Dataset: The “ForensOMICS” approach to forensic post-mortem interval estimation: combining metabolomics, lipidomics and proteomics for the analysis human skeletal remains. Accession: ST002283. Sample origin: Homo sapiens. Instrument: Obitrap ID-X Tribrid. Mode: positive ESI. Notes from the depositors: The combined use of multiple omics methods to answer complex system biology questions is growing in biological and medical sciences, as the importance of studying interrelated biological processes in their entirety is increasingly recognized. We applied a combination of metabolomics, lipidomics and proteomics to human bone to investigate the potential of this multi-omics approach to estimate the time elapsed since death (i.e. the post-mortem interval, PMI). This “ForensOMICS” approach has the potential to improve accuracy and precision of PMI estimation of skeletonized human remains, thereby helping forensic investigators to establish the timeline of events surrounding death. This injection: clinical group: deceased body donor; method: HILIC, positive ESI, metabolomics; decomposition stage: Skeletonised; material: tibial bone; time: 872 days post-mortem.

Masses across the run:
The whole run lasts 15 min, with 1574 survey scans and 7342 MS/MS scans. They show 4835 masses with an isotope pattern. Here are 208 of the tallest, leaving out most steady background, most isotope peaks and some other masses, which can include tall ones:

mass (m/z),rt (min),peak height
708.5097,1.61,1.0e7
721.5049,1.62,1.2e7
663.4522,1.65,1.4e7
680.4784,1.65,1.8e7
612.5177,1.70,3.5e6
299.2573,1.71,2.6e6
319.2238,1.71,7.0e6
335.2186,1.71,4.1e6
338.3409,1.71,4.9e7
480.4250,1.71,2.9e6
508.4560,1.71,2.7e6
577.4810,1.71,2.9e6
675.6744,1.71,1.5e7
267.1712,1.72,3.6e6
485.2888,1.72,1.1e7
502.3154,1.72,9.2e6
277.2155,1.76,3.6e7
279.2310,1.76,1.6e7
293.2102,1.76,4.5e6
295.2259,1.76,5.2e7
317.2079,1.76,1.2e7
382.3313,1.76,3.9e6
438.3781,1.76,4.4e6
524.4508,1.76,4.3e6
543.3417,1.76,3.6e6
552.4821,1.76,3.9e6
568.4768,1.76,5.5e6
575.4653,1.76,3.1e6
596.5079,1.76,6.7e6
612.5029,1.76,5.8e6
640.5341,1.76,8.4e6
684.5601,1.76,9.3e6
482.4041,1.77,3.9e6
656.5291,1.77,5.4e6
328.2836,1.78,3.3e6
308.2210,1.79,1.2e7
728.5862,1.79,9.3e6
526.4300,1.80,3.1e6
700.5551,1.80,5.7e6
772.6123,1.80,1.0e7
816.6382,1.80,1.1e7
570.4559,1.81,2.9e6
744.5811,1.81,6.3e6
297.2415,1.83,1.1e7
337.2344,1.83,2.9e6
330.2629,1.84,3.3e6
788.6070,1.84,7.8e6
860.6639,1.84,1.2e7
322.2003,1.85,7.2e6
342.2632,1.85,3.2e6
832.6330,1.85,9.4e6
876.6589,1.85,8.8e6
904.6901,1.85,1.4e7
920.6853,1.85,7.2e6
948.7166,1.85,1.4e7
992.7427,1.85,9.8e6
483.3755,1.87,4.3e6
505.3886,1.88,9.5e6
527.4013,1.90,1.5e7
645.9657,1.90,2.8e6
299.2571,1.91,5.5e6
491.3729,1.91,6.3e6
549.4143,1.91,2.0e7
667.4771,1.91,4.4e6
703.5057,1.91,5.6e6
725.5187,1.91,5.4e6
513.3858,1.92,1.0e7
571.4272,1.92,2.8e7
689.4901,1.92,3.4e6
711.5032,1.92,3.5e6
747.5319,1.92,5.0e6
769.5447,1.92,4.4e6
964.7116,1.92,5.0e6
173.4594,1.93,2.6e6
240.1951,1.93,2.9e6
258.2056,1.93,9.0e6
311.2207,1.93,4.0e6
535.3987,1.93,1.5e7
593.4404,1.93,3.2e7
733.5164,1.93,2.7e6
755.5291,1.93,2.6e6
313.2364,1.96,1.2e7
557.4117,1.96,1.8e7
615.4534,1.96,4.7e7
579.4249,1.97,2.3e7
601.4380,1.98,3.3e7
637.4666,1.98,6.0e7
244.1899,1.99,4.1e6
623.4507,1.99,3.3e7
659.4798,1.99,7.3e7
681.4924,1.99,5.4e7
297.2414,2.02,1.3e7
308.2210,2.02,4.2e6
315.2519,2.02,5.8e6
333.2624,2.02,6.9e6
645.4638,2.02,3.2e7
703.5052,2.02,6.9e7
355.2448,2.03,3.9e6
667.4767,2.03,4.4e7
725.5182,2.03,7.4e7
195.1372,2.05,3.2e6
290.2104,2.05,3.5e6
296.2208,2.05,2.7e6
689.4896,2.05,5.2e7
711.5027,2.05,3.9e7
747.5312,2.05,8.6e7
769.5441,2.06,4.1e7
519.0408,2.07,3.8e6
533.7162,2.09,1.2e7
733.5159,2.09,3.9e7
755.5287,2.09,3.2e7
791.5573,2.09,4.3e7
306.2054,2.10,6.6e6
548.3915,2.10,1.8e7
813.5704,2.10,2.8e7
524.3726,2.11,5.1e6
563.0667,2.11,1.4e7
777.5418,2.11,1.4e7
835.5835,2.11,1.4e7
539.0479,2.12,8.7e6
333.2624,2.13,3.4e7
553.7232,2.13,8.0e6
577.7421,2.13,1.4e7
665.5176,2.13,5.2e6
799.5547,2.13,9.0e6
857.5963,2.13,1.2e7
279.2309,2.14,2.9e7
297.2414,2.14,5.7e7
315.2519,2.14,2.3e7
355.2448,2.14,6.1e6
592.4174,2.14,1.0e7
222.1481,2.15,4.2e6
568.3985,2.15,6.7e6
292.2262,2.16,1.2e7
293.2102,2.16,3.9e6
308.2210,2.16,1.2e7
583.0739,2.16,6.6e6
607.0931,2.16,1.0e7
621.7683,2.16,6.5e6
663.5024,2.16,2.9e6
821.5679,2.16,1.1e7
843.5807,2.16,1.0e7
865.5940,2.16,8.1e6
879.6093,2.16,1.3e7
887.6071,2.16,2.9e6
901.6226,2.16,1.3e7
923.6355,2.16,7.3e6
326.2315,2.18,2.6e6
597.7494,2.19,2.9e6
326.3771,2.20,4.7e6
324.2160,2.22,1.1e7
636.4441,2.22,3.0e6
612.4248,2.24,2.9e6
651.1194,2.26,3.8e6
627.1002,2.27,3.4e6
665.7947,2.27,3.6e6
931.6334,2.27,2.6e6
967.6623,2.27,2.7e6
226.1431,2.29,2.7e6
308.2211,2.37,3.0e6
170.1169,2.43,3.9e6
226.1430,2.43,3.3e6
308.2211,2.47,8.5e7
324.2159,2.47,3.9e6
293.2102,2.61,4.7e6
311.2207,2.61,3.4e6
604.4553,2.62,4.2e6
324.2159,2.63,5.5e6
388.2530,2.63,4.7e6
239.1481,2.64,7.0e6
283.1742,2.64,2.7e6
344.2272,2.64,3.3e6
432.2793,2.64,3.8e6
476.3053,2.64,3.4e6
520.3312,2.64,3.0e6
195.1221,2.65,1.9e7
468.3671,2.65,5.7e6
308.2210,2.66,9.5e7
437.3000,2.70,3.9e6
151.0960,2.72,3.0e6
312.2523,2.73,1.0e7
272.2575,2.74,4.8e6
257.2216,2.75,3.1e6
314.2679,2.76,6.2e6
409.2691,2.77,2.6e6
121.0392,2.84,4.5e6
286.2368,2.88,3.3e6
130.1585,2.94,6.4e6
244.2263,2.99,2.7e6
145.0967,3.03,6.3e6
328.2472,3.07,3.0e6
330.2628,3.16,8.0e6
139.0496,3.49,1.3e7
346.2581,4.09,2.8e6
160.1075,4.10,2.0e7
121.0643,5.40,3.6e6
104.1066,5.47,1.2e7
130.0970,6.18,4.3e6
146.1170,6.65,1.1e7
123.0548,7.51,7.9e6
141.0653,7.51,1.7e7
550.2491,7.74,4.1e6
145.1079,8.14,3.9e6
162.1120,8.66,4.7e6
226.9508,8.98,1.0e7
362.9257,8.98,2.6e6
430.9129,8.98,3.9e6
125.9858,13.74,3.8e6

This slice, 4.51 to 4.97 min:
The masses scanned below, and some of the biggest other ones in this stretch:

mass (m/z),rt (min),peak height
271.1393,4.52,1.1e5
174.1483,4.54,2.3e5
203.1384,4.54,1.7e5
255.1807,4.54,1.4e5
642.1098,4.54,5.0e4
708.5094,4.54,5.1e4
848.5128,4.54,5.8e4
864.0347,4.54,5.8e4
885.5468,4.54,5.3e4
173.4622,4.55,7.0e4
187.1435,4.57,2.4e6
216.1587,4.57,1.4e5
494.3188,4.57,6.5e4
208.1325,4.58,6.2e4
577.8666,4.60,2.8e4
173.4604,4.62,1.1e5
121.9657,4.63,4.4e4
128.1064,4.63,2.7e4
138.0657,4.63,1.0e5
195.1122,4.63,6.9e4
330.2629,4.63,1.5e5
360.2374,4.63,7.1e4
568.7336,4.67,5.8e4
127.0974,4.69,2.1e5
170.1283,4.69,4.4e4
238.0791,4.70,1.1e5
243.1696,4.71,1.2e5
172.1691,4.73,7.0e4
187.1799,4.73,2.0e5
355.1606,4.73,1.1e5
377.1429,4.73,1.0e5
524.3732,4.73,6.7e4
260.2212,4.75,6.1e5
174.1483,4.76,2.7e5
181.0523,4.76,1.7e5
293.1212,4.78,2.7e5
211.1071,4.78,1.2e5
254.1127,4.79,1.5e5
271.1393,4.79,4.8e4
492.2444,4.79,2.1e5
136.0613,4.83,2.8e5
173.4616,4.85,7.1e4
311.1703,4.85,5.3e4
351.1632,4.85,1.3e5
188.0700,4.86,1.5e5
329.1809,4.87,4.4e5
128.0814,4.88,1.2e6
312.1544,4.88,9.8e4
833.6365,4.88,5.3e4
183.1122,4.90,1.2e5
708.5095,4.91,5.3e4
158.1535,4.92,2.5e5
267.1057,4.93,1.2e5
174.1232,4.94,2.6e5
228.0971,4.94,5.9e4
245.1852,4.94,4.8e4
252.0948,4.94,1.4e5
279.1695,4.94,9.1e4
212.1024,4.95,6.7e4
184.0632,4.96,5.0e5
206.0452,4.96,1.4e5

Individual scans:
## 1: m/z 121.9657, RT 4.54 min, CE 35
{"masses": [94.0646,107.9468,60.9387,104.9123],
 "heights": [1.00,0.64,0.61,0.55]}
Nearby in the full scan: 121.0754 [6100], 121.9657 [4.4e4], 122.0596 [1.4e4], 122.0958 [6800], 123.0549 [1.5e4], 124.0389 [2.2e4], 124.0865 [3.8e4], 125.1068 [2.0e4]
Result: Likely inorganic or metal-containing ion.

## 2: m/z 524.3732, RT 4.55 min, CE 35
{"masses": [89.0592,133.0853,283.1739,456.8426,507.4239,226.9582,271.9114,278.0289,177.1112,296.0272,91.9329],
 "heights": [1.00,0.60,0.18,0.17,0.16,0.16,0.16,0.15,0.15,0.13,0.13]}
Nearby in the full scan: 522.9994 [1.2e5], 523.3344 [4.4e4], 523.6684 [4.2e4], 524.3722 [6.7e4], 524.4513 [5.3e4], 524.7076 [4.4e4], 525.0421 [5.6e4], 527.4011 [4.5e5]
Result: Not annotated. The spectrum may be mixed.

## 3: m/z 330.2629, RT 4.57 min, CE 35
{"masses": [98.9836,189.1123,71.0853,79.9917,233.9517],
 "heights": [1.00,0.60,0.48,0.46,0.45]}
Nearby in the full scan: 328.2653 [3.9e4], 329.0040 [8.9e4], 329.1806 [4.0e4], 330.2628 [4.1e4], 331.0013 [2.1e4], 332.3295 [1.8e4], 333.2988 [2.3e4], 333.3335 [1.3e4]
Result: Ion formula probably C18H36NO4+. Some main peaks are unassigned, so the spectrum may be mixed.

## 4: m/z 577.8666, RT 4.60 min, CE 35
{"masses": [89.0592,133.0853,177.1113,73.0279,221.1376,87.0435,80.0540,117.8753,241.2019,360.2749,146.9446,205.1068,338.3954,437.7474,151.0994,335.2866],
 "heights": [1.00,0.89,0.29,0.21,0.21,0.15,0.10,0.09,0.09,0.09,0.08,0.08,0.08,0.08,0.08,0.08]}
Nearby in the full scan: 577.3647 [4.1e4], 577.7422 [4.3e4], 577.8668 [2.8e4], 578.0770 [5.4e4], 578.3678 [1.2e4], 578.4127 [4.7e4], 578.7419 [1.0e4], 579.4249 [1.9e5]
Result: Unknown. The spectrum may be mixed.

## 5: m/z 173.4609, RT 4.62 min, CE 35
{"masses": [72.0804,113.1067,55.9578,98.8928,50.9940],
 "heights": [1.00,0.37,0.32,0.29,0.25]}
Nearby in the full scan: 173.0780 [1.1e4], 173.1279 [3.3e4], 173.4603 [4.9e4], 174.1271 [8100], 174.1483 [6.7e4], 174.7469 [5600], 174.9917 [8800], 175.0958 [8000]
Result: Unknown. The spectrum may be mixed.

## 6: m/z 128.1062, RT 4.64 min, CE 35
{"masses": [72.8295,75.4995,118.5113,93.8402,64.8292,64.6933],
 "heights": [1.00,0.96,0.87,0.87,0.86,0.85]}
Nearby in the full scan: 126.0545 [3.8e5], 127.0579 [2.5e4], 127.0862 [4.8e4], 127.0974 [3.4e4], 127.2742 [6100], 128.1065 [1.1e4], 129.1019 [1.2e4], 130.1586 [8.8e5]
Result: Ion formula probably C7H14NO+. A better scan would help confirm this. Some main peaks are unassigned, so the spectrum may be mixed.

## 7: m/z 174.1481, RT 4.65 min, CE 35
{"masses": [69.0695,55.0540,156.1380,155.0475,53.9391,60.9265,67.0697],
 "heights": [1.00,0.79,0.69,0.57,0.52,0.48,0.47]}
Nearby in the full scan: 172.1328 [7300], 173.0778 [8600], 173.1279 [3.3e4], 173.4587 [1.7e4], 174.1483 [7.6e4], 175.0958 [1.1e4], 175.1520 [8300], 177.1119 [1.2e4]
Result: Composition C9H20NO2+; not identified further.
Candidates for C9H19NO2 [M+H]+, with the chance of each: 9-aminononanoic acid, NCCCCCCCCC(=O)O: 13%; Imagabalin, CCCC(C)CC(N)CC(=O)O: 7%; not listed: 80%

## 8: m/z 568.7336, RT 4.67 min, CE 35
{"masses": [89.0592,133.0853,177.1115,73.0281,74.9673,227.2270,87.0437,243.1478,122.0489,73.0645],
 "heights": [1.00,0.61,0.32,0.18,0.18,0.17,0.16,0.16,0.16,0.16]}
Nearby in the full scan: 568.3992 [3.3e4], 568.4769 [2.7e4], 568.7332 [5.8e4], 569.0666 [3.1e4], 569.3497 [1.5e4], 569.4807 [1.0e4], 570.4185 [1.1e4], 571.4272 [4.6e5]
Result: Unassigned. The spectrum may be mixed.

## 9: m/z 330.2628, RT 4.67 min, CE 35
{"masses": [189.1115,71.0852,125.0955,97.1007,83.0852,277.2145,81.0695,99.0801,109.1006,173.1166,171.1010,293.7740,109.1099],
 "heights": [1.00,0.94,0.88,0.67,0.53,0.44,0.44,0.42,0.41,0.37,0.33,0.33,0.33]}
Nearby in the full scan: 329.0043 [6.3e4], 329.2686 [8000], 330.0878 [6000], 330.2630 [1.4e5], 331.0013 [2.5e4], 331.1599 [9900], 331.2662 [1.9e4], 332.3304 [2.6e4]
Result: Assigned ions: 277.2145 C18H29O2+, 189.1115 C9H17O4+, 125.0955 C8H13O+, 97.1007 C7H13+, 83.0852 C6H11+, 71.0852 C5H11+. Composition C18H36NO4+; not identified further.

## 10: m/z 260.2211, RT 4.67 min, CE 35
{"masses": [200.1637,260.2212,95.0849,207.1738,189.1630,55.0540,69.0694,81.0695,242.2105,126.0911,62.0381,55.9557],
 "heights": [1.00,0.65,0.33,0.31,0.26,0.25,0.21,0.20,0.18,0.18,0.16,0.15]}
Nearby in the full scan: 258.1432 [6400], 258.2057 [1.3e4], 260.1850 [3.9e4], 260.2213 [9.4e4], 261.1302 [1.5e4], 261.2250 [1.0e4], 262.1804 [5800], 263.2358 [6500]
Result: Assigned product ions: 207.1738 C14H23O+, 200.1637 C11H22NO2+, 95.0849 C7H11+. Composition C14H30NO3+; not identified further.

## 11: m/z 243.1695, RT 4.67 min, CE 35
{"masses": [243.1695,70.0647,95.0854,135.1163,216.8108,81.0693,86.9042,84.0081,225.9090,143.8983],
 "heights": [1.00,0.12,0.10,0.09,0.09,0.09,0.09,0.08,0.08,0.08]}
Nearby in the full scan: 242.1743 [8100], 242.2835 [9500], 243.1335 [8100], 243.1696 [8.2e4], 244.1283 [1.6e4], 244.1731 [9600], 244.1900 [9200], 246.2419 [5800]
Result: Assigned product ions: 135.1163 C10H15+, 95.0854 C7H11+, 81.0693 C6H9+, 70.0647 C4H8N+. Ion formula probably C12H23N2O3+.

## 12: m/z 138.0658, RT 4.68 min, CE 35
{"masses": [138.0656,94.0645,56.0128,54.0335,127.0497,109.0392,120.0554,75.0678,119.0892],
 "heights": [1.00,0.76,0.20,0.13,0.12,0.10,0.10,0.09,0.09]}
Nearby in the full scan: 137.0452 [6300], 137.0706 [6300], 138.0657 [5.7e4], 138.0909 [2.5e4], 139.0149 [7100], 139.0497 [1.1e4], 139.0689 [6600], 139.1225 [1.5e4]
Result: Losses from the precursor: H2O to 120.0554. Assigned ions: 120.0554 C6H6N3+, 109.0392 C5H5N2O+, 56.0128 C2H2NO+, 54.0335 C3H4N+. Composition C6H8N3O+; not identified further.

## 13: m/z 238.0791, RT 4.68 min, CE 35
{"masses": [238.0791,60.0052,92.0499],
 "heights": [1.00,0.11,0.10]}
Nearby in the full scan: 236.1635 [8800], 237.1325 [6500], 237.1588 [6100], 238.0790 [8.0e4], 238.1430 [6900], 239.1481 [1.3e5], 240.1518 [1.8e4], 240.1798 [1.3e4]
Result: Composition C8H13N3NaO4+; not identified further. This ion alone may not settle the call.

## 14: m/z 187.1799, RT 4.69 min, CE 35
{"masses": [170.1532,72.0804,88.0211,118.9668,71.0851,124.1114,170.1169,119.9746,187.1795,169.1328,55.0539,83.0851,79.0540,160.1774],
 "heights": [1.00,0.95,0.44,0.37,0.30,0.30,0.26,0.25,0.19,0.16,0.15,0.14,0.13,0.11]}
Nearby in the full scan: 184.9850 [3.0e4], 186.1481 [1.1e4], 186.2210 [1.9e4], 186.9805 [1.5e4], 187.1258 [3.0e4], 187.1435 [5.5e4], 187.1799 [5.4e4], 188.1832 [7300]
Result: Peaks explained: 170.1532 C10H20NO+, 124.1114 C8H14N+, 72.0804 C4H10N+, 71.0851 C5H11+. Ion C10H23N2O+, likely [M+H]+ of C10H22N2O; structure open.

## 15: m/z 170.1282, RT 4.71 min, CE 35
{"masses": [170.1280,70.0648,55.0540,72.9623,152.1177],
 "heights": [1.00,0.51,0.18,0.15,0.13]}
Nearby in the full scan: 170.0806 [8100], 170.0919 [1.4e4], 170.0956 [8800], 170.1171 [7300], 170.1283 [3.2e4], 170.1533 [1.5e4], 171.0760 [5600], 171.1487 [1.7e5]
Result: Ion C8H16N3O+, likely [M+H]+ of C8H15N3O; structure open. The spectrum may be mixed.
Candidates for C8H15N3O [M+H]+, with the chance of each: 1,4,9-triazaspiro[5.5]undecan-5-one, O=C1NCCNC12CCNCC2: 26%; 8-methyl-1,4,8-triazaspiro[4.5]decan-3-one, CN1CCC2(CC1)NCC(=O)N2: 5%; not listed: 69%

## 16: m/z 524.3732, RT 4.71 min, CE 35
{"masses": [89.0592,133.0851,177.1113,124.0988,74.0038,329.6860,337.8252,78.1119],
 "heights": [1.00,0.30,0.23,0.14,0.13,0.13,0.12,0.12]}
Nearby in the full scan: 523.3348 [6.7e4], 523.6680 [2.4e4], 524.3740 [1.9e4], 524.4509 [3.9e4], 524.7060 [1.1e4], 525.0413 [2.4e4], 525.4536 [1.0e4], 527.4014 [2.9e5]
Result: No annotation. The spectrum may be mixed.

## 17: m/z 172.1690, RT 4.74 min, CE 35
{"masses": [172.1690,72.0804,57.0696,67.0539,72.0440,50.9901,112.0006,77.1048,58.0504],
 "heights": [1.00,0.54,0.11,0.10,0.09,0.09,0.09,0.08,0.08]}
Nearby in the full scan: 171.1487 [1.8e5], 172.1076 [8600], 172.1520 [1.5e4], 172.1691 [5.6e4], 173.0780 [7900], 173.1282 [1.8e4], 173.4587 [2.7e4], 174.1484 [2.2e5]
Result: Fragment formulas: 72.0804 C4H10N+, 57.0696 C4H9+. Ion C10H22NO+, likely [M+H]+ of C10H21NO; structure open.
Candidates for C10H21NO [M+H]+, with the chance of each: 1,2,2,6,6-Pentamethylpiperidin-4-ol, CN1C(C)(C)CC(O)CC1(C)C: 36%; not listed: 64%

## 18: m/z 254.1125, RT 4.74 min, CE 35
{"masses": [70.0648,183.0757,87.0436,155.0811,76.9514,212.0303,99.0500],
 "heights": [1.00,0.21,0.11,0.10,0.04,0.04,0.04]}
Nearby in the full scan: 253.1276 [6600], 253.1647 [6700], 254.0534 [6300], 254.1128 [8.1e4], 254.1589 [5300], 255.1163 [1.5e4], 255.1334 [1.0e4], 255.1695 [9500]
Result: Peaks explained: 183.0757 C8H11N2O3+, 155.0811 C7H11N2O2+, 87.0436 C4H7O2+, 70.0648 C4H8N+. Composition C11H16N3O4+; not identified further.

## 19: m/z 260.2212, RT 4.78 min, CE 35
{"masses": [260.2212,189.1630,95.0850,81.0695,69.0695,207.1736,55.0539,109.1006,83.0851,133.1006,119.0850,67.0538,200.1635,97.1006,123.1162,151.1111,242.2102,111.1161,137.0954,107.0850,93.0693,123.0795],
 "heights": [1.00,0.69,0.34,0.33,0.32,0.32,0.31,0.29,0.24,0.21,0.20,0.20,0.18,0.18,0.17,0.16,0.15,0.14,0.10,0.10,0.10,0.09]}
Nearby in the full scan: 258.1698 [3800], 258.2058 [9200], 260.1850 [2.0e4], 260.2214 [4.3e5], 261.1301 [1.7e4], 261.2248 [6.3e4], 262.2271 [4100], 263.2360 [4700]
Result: Peaks explained: 189.1630 C14H21+, 95.0850 C7H11+, 81.0695 C6H9+. Composition C14H30NO3+; not identified further.

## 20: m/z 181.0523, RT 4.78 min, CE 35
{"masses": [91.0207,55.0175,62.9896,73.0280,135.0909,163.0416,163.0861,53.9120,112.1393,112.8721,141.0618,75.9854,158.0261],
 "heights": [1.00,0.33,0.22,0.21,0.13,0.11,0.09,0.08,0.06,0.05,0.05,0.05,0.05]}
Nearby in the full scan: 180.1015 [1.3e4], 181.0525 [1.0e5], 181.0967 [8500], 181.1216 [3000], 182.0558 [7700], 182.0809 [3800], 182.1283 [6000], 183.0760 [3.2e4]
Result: Peaks explained: 163.0416 C6H11O3S+, 91.0207 C3H7OS+, 73.0280 C3H5O2+, 62.9896 CH3OS+, 55.0175 C3H3O+. Ion C6H13O4S+, likely [M+H]+ of C6H12O4S; structure open.
Candidates for C6H12O4S [M+H]+, with the chance of each: 3-propylsulfonylpropanoic acid, CCCS(=O)(=O)CCC(=O)O: 24%; O=C(O)CCS(=O)CCCO (in silico): 3%; not listed: 73%

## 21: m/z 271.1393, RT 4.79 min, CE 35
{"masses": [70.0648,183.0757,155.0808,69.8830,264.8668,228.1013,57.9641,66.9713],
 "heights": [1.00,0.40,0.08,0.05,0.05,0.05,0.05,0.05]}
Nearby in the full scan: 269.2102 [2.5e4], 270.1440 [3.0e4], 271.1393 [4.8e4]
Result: Assigned ions: 183.0757 C8H11N2O3+, 70.0648 C4H8N+. Ion C11H19N4O4+, likely [M+H]+ of C11H18N4O4; structure open.
Candidates for C11H18N4O4 [M+H]+, with the chance of each: CC(NC(=O)C1CCCN1C(=O)CNC=O)C(N)=O (in silico): 11%; CC(NC(=O)CNC(=O)C1CCCN1C=O)C(N)=O (in silico): 8%; not listed: 81%

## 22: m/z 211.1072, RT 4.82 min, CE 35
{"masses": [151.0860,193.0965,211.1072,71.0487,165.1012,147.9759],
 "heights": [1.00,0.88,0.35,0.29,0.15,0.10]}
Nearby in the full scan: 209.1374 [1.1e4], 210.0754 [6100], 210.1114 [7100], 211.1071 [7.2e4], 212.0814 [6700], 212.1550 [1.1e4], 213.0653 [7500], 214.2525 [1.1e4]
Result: Fragments: 193.0965 C10H13N2O2+, 165.1012 C9H13N2O+, 151.0860 C8H11N2O+, 71.0487 C4H7O+. Composition C10H15N2O3+; not identified further.

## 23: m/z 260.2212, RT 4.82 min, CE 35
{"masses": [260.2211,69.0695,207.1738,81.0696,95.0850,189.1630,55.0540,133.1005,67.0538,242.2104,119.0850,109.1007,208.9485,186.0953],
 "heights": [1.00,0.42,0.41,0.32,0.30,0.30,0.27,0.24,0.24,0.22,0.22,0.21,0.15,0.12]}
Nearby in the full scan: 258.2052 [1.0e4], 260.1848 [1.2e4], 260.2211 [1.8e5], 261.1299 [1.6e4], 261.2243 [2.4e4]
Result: Assigned ions: 207.1738 C14H23O+, 69.0695 C5H9+. Composition C14H30NO3+; not identified further.

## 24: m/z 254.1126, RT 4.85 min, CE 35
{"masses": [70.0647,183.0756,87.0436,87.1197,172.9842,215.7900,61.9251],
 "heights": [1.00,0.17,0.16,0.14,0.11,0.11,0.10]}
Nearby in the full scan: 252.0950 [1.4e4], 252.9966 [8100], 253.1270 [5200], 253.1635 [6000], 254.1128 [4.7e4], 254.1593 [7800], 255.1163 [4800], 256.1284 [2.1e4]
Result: Assigned ions: 183.0756 C8H11N2O3+, 70.0647 C4H8N+. Composition C11H16N3O4+; not identified further.

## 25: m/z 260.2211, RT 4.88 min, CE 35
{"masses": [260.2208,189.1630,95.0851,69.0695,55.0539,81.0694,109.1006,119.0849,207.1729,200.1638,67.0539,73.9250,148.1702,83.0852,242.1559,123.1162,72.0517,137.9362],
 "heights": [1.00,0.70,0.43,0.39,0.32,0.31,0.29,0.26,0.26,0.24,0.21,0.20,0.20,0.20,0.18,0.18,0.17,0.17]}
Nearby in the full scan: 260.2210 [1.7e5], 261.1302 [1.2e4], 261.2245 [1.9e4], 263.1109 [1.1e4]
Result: Assigned ions: 189.1630 C14H21+, 95.0851 C7H11+, 69.0695 C5H9+, 55.0539 C4H7+. Composition C14H30NO3+; not identified further.

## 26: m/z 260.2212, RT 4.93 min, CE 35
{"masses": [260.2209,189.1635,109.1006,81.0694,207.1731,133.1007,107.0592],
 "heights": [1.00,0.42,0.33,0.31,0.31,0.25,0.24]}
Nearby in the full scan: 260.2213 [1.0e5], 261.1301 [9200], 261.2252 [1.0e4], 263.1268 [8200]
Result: Assigned ions: 189.1635 C14H21+, 109.1006 C8H13+, 81.0694 C6H9+. Composition C14H30NO3+; not identified further.

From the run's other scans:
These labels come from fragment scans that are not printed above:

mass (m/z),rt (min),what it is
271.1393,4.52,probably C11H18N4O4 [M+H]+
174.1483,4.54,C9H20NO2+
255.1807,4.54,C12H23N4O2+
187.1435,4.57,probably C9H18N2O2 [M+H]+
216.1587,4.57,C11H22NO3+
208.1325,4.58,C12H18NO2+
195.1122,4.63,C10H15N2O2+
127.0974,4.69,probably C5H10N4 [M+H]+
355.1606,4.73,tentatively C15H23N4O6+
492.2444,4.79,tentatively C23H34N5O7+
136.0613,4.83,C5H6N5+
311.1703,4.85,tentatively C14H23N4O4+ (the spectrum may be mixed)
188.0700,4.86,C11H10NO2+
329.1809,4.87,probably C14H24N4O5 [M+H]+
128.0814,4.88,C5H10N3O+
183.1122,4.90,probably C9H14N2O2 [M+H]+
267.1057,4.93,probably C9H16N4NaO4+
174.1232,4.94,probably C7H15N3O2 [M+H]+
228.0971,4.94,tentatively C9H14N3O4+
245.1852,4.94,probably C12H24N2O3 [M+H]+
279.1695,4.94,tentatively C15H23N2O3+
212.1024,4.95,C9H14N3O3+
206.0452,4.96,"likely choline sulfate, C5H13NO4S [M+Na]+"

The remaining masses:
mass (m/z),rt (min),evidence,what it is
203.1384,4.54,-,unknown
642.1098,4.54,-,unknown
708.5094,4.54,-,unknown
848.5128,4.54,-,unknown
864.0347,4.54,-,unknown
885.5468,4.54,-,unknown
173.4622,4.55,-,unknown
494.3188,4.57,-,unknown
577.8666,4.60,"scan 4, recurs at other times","unknown (perhaps background, or a peak's tail)"
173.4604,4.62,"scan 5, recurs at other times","unknown (perhaps background, or a peak's tail)"
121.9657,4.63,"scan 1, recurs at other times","probably an inorganic or metal-containing ion (perhaps background, or a peak's tail)"
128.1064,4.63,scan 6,tentatively C7H14NO+ (the spectrum may be mixed)
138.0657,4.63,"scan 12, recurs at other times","probably C6H8N3O+ (perhaps background, or a peak's tail)"
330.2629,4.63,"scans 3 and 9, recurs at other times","tentatively C18H36NO4+ (the spectrum may be mixed) (perhaps background, or a peak's tail)"
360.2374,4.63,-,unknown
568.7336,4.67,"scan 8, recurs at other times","unknown (perhaps background, or a peak's tail)"
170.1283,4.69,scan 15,probably C8H15N3O [M+H]+ (the spectrum may be mixed)
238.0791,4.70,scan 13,probably C8H13N3NaO4+
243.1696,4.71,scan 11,tentatively C12H23N2O3+
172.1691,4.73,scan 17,probably C10H21NO [M+H]+
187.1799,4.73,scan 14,probably C10H22N2O [M+H]+
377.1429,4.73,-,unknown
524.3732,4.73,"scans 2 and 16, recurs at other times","unknown (perhaps background, or a peak's tail)"
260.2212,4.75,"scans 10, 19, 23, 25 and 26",C14H30NO3+
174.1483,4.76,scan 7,C9H20NO2+
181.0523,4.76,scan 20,probably C6H12O4S [M+H]+
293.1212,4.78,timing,probably [M+Na]+ of the molecule that gives 271.1393 (C11H18N4O4)
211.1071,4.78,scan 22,C10H15N2O3+
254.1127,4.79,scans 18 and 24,C11H16N3O4+
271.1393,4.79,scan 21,probably C11H18N4O4 [M+H]+
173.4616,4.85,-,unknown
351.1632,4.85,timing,probably [M+Na]+ of the molecule that gives 329.1809 (C14H24N4O5)
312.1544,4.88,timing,probably [M+H-NH3]+ of the molecule that gives 329.1809 (C14H24N4O5)
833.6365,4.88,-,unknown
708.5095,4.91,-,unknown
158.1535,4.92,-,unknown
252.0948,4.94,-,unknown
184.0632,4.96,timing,probably [M+H]+ of the molecule that gives 206.0452 (likely choline sulfate)

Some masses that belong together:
- At 4.79 min, 2 masses probably come from one molecule, C11H18N4O4: 271.1393 [M+H]+ and 293.1212 [M+Na]+.
- At 4.87 min, 3 masses probably come from one molecule, C14H24N4O5: 329.1809 [M+H]+, 351.1632 [M+Na]+ and 312.1544 [M+H-NH3]+.
- At 4.96 min, 2 masses probably come from one molecule, likely choline sulfate (C5H13NO4S): 206.0452 [M+Na]+ and 184.0632 [M+H]+.